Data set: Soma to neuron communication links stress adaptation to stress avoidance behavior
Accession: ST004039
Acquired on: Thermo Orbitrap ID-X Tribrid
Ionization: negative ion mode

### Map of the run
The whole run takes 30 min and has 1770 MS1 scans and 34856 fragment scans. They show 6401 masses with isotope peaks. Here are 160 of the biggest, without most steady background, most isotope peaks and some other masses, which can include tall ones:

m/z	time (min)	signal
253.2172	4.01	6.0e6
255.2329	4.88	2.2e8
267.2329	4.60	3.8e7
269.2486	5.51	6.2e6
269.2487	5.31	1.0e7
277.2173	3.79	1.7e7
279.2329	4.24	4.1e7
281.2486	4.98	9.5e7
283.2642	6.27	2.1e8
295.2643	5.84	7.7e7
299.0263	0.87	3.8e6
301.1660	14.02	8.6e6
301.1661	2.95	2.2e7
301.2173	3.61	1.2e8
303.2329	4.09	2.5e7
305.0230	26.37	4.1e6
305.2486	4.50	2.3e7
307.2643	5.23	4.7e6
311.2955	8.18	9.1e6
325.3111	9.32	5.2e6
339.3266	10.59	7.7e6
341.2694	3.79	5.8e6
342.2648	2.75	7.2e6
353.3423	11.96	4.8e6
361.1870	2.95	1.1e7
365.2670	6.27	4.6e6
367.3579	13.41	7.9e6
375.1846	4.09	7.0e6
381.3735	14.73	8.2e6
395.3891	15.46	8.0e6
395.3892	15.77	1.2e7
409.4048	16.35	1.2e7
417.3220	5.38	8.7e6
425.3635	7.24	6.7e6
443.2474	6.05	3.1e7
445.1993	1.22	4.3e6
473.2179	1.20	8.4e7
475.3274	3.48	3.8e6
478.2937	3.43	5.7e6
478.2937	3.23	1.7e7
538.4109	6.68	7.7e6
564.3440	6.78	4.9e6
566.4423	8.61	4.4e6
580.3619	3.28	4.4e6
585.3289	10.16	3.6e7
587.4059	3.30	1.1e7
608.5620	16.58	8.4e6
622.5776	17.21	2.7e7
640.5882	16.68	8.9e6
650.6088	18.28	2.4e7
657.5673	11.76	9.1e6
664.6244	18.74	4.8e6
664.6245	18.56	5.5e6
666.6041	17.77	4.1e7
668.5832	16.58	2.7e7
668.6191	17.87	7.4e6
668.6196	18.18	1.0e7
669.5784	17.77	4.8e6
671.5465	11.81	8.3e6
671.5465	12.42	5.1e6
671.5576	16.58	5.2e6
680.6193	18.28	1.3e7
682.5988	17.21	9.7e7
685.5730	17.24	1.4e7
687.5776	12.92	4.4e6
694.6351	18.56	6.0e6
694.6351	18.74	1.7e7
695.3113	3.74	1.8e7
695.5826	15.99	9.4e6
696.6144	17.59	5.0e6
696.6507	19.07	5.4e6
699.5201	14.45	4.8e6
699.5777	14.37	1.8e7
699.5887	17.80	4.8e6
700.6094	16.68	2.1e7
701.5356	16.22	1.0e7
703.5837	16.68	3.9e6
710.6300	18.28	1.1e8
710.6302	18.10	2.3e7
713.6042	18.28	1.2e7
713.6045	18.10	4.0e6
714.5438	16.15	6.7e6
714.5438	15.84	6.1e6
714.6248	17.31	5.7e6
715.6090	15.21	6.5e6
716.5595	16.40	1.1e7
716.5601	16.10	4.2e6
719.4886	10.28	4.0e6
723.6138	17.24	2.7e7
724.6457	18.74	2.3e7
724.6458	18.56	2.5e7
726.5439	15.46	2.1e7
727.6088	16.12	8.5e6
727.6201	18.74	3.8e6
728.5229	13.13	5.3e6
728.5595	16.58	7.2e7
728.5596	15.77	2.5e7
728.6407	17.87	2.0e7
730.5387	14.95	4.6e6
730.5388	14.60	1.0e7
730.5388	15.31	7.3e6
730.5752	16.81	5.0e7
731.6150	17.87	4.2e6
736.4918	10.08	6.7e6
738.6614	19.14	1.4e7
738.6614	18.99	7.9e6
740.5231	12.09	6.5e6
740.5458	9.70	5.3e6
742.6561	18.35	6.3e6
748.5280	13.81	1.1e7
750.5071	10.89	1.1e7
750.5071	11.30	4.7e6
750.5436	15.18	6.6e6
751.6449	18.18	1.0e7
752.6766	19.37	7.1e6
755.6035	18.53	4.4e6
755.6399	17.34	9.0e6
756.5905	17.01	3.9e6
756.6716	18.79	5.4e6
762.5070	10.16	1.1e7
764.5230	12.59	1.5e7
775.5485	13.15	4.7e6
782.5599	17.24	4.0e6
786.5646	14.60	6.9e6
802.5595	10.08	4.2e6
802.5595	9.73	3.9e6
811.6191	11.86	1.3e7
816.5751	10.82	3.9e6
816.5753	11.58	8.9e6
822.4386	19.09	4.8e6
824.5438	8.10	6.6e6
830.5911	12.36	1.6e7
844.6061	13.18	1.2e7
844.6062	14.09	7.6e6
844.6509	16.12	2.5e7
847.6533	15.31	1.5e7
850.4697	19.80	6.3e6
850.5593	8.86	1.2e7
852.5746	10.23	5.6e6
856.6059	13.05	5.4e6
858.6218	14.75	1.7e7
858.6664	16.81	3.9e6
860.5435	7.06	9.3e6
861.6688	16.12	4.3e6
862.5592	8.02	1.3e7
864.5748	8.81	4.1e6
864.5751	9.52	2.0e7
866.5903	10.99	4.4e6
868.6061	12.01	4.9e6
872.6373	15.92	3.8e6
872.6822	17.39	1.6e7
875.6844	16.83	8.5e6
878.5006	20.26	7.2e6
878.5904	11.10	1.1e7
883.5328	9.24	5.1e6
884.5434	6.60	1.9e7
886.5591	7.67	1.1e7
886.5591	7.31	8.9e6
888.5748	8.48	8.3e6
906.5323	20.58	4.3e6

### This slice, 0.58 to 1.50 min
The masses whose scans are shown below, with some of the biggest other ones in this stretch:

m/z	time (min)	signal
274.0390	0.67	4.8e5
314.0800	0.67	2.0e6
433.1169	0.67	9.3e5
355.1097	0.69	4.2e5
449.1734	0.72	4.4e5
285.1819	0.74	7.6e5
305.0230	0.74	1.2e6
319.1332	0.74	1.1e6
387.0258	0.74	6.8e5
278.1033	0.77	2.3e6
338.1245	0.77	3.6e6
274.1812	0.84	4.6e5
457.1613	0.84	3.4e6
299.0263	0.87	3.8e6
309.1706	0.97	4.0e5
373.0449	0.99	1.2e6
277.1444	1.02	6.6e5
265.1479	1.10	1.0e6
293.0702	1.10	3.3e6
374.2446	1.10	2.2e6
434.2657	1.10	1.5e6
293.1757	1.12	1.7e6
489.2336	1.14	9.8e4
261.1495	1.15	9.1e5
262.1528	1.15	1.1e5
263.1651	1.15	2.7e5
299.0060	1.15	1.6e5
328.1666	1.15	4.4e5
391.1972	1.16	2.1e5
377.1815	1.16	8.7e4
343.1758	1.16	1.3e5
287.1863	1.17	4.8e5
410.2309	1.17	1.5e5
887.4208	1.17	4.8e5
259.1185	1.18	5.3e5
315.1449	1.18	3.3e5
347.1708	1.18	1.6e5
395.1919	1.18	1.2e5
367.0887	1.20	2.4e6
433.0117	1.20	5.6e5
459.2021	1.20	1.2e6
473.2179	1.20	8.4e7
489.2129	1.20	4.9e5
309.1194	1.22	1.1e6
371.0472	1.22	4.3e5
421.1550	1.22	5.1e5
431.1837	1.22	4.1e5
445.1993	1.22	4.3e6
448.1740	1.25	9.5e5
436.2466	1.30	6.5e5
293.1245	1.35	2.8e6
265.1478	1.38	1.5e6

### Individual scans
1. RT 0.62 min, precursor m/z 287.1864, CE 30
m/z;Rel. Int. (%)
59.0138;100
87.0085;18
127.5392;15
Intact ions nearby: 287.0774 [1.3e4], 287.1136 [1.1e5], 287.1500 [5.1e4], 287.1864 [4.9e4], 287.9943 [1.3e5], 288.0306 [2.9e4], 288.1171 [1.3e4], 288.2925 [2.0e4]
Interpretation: Best ion formula, uncertain: C15H27O5-. Confidence 0.65. The spectrum may be mixed.
Fragment ions:
59.0138 = C2H3O2-
87.0085 = C3H3O3-

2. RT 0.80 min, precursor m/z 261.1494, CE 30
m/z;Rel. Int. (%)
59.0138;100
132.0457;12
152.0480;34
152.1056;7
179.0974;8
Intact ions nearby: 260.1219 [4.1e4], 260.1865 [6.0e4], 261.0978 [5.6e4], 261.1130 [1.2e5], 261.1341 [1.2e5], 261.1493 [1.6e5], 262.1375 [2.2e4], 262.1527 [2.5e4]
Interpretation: Ion formula C16H21O3-; adduct and structure open. Confidence 0.93.
Fragment ions:
59.0138 = C2H3O2-
152.0480 = C8H8O3-•

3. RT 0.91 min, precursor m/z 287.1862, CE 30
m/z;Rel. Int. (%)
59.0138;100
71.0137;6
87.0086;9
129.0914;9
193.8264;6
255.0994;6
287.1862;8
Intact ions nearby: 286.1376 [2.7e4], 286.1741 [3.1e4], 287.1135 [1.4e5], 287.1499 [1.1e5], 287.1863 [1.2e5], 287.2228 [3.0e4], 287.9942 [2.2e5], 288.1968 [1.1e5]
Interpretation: Ion formula C15H27O5-; adduct and structure open. Confidence 0.98.
Fragment ions:
59.0138 = C2H3O2-
71.0137 = C3H3O2-
87.0086 = C3H3O3-
129.0914 = C7H13O2-
287.1862 = C15H27O5- (precursor)

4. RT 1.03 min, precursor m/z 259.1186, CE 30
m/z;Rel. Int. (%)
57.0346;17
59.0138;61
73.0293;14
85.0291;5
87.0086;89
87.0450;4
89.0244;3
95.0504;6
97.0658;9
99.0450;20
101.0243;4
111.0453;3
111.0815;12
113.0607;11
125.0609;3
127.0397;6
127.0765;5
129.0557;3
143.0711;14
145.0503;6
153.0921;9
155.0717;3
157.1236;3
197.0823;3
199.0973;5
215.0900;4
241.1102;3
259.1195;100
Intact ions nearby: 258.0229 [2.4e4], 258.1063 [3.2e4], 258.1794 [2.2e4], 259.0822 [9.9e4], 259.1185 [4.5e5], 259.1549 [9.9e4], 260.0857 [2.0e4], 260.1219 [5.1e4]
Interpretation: Ion formula C12H19O6-; adduct and structure open. Confidence 1.00.
Fragment ions:
57.0346 = C3H5O-
59.0138 = C2H3O2-
73.0293 = C3H5O2-
85.0291 = C4H5O2-
87.0086 = C3H3O3-
87.0450 = C4H7O2-
95.0504 = C6H7O-
97.0658 = C6H9O-
99.0450 = C5H7O2-
101.0243 = C4H5O3-
111.0815 = C7H11O-
113.0607 = C6H9O2-
127.0397 = C6H7O3-
127.0765 = C7H11O2-
143.0711 = C7H11O3-
145.0503 = C6H9O4-
153.0921 = C9H13O2-
199.0973 = C10H15O4- (C2H4O2 lost)
259.1195 = C12H19O6- (precursor)

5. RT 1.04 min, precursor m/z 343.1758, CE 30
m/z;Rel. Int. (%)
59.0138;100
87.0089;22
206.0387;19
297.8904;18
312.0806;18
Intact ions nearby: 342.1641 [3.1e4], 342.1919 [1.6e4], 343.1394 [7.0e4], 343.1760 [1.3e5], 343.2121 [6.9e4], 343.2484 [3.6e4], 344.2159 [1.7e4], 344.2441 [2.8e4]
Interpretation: Ion formula C17H27O7-; adduct and structure open. Confidence 0.90.
Fragment ions:
59.0138 = C2H3O2-
87.0089 = C3H3O3-

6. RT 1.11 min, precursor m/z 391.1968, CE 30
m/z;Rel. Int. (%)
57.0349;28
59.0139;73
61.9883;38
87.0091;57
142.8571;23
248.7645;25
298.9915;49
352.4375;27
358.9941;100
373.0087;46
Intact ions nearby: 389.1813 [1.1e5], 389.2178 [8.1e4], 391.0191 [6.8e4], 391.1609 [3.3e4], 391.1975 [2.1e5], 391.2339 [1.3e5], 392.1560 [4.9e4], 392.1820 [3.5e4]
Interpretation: Best ion formula, uncertain: C18H31O9-. A better scan would help confirm this. Much of the strong signal is not assigned to this ion. The spectrum may be mixed.

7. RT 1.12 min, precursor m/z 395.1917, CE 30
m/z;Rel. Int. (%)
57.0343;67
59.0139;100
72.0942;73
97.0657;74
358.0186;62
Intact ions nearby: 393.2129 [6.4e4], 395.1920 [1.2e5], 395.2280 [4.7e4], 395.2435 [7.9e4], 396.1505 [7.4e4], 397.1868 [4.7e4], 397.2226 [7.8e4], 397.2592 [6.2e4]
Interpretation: Ion formula C17H31O10-; adduct and structure open. A better scan would help confirm this. Confidence 0.91. The spectrum may be mixed.
Fragment ions:
57.0343 = C3H5O-
59.0139 = C2H3O2-
97.0657 = C6H9O-

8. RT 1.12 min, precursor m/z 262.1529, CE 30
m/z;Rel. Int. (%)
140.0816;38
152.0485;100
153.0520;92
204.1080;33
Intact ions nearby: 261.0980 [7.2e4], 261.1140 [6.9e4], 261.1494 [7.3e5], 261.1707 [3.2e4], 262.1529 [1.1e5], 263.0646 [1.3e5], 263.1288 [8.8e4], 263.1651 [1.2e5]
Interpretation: Ion formula C16H21O3-; adduct and structure open. What was isolated is the M+1 isotope of that ion.

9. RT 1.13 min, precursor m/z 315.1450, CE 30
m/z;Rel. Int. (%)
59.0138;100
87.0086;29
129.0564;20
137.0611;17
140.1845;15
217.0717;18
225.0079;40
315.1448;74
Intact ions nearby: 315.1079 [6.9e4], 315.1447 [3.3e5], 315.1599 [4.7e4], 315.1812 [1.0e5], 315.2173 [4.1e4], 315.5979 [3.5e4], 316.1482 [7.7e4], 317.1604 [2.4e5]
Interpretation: Best ion formula, uncertain: C15H23O7-. A better scan would help confirm this. Confidence 0.82.
Fragment ions:
59.0138 = C2H3O2-
87.0086 = C3H3O3-
129.0564 = C6H9O3-
137.0611 = C8H9O2-
217.0717 = C9H13O6- (C6H10O lost)
315.1448 = C15H23O7- (precursor)

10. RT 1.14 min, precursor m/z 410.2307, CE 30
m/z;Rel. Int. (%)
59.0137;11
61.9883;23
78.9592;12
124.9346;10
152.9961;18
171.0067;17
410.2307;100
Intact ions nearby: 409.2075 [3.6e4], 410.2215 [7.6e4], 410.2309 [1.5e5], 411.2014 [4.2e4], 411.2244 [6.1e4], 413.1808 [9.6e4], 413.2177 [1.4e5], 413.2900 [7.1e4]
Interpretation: Best ion formula, uncertain: C18H37NO7P-. Confidence 0.74. Likely class: Glycerophospholipids.
Fragment ions:
59.0137 = C2H3O2-
78.9592 = O3P-
152.9961 = C3H6O5P-
171.0067 = C3H8O6P-
410.2307 = C18H37NO7P- (precursor)

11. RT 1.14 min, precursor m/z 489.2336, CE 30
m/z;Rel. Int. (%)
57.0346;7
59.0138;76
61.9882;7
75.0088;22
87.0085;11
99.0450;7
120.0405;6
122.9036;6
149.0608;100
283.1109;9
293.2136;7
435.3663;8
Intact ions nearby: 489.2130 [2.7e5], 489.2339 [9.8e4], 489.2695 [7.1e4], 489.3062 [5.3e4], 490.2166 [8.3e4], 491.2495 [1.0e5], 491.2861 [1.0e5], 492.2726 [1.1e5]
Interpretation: Best ion formula, uncertain: C23H37O11-. Another ion of the same compound would help confirm this. Confidence 0.52. The spectrum may be mixed.
Fragment ions:
57.0346 = C3H5O-
59.0138 = C2H3O2-
75.0088 = C2H3O3-
87.0085 = C3H3O3-
99.0450 = C5H7O2-
149.0608 = C9H9O2-

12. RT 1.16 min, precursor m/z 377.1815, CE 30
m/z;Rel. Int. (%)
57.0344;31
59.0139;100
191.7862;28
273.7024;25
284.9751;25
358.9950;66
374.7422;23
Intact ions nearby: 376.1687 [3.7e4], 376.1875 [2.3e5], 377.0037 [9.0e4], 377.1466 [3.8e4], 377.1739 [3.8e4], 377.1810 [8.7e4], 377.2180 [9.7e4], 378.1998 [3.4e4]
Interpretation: Best ion formula, uncertain: C17H29O9-. A better scan would help confirm this. The spectrum may be mixed.

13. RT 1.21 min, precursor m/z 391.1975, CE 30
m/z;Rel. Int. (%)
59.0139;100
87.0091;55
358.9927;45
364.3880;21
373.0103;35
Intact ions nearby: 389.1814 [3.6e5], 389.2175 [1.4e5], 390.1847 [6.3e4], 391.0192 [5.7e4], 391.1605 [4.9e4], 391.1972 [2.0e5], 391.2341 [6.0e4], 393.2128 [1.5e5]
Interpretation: Best ion formula, uncertain: C18H31O9-. A better scan would help confirm this. Confidence 0.88.
Fragment ions:
59.0139 = C2H3O2-
87.0091 = C3H3O3-

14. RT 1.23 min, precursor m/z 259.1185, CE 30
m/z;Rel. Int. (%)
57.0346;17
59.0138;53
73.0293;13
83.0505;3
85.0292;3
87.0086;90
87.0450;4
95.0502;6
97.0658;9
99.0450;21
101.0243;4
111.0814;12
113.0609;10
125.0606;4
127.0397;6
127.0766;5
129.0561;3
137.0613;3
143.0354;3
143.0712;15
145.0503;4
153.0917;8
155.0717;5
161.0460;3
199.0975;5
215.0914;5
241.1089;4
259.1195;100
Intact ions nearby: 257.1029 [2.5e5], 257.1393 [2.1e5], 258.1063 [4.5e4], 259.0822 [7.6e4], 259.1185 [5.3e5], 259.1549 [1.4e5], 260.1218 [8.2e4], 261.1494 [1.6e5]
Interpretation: Ion formula C12H19O6-; adduct and structure open. Confidence 1.00.
Fragment ions:
57.0346 = C3H5O-
59.0138 = C2H3O2-
73.0293 = C3H5O2-
87.0086 = C3H3O3-
87.0450 = C4H7O2-
95.0502 = C6H7O-
97.0658 = C6H9O-
99.0450 = C5H7O2-
101.0243 = C4H5O3-
111.0814 = C7H11O-
113.0609 = C6H9O2-
127.0397 = C6H7O3-
127.0766 = C7H11O2-
143.0712 = C7H11O3-
153.0917 = C9H13O2-
155.0717 = C8H11O3-
199.0975 = C10H15O4- (C2H4O2 lost)
241.1089 = C12H17O5- (H2O lost)
259.1195 = C12H19O6- (precursor)

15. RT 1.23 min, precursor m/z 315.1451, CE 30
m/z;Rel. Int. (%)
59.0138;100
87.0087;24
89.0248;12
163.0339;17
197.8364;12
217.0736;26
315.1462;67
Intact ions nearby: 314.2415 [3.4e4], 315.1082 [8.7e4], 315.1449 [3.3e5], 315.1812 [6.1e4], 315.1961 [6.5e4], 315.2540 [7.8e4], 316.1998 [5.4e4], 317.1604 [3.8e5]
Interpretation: Best ion formula, uncertain: C15H23O7-. A better scan would help confirm this. Confidence 0.77.
Fragment ions:
59.0138 = C2H3O2-
87.0087 = C3H3O3-
89.0248 = C3H5O3-
315.1462 = C15H23O7- (precursor)

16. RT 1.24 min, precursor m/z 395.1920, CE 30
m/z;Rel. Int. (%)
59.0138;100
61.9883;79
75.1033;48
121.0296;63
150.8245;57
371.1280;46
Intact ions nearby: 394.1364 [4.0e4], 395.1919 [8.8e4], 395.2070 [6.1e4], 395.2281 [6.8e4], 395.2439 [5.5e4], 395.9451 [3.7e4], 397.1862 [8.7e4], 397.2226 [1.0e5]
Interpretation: Best ion formula, uncertain: C17H31O10-. Another ion of the same compound would help confirm this. The spectrum may be mixed.

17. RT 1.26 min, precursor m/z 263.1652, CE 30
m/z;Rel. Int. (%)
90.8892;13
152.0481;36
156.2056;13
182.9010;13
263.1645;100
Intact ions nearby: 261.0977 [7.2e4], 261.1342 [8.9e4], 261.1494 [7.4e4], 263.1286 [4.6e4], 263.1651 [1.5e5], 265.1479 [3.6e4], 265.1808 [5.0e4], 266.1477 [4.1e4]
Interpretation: Ion formula C16H23O3-; adduct and structure open.

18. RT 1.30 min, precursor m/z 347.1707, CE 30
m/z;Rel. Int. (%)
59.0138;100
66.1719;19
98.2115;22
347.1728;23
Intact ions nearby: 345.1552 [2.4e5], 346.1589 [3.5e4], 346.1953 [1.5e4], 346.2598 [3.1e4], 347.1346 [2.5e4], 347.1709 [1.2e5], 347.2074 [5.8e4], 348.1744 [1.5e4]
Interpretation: Best ion formula, uncertain: C16H27O8-. A better scan would help confirm this. Confidence 0.78.
Fragment ions:
59.0138 = C2H3O2-
347.1728 = C16H27O8- (precursor)

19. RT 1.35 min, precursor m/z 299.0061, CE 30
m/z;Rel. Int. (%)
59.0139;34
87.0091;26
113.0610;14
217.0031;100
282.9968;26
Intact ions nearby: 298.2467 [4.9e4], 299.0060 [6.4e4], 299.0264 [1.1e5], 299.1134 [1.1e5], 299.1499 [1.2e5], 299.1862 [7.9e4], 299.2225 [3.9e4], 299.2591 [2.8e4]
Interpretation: No formula scored well. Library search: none. The spectrum may be mixed.

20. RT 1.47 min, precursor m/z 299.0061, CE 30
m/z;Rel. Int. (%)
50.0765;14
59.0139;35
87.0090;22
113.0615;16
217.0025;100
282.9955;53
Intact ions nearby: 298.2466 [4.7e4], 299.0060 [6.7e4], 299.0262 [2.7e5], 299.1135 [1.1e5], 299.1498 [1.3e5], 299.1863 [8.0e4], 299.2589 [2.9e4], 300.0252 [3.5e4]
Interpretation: No formula scored well. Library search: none. The spectrum may be mixed.

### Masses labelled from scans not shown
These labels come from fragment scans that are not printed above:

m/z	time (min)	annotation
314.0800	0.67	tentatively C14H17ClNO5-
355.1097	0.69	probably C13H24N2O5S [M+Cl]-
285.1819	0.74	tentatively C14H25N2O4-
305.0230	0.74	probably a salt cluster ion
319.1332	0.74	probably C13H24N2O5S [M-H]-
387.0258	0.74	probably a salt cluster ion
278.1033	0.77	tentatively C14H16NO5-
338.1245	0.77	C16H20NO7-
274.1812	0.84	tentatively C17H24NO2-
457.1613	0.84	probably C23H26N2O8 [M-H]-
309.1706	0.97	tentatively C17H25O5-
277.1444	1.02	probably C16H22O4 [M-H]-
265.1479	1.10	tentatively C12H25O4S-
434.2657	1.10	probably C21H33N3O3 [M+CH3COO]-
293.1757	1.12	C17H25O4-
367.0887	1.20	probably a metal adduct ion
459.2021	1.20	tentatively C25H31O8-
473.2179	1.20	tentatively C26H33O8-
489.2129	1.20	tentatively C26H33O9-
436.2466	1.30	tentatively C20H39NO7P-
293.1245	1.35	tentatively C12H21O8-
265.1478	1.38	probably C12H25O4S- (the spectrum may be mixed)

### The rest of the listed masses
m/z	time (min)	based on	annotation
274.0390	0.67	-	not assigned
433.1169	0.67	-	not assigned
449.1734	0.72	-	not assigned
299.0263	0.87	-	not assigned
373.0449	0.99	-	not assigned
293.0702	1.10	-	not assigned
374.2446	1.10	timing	probably [M-H]- of the molecule that gives 434.2657 (C21H33N3O3)
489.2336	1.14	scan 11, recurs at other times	tentatively C23H37O11- (the spectrum may be mixed) (perhaps background, or a peak's tail)
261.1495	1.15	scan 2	C16H21O3-
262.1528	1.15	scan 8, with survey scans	probably an isotope peak of 261.1495
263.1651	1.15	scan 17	probably C16H23O3-
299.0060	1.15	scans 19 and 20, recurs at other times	not assigned (perhaps background, or a peak's tail)
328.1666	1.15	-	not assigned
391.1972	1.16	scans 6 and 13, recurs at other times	tentatively C18H31O9- (the spectrum may be mixed) (perhaps background, or a peak's tail)
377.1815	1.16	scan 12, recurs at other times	tentatively C17H29O9- (the spectrum may be mixed) (perhaps background, or a peak's tail)
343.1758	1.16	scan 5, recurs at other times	C17H27O7- (perhaps background, or a peak's tail)
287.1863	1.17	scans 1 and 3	tentatively C15H27O5- (the spectrum may be mixed)
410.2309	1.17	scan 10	tentatively C18H37NO7P-
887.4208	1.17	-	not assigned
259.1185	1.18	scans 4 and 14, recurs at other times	C12H19O6- (perhaps background, or a peak's tail)
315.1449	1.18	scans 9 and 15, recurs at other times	tentatively C15H23O7- (perhaps background, or a peak's tail)
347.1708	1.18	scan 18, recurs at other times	tentatively C16H27O8- (perhaps background, or a peak's tail)
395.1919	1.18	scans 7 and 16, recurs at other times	probably C17H31O10- (the spectrum may be mixed) (perhaps background, or a peak's tail)
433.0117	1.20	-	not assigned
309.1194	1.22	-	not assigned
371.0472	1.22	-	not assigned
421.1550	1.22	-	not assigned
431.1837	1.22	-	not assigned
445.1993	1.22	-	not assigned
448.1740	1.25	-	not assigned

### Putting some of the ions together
- At 1.10 min, 2 masses probably come from one molecule, C21H33N3O3: 434.2657 [M+CH3COO]- and 374.2446 [M-H]-.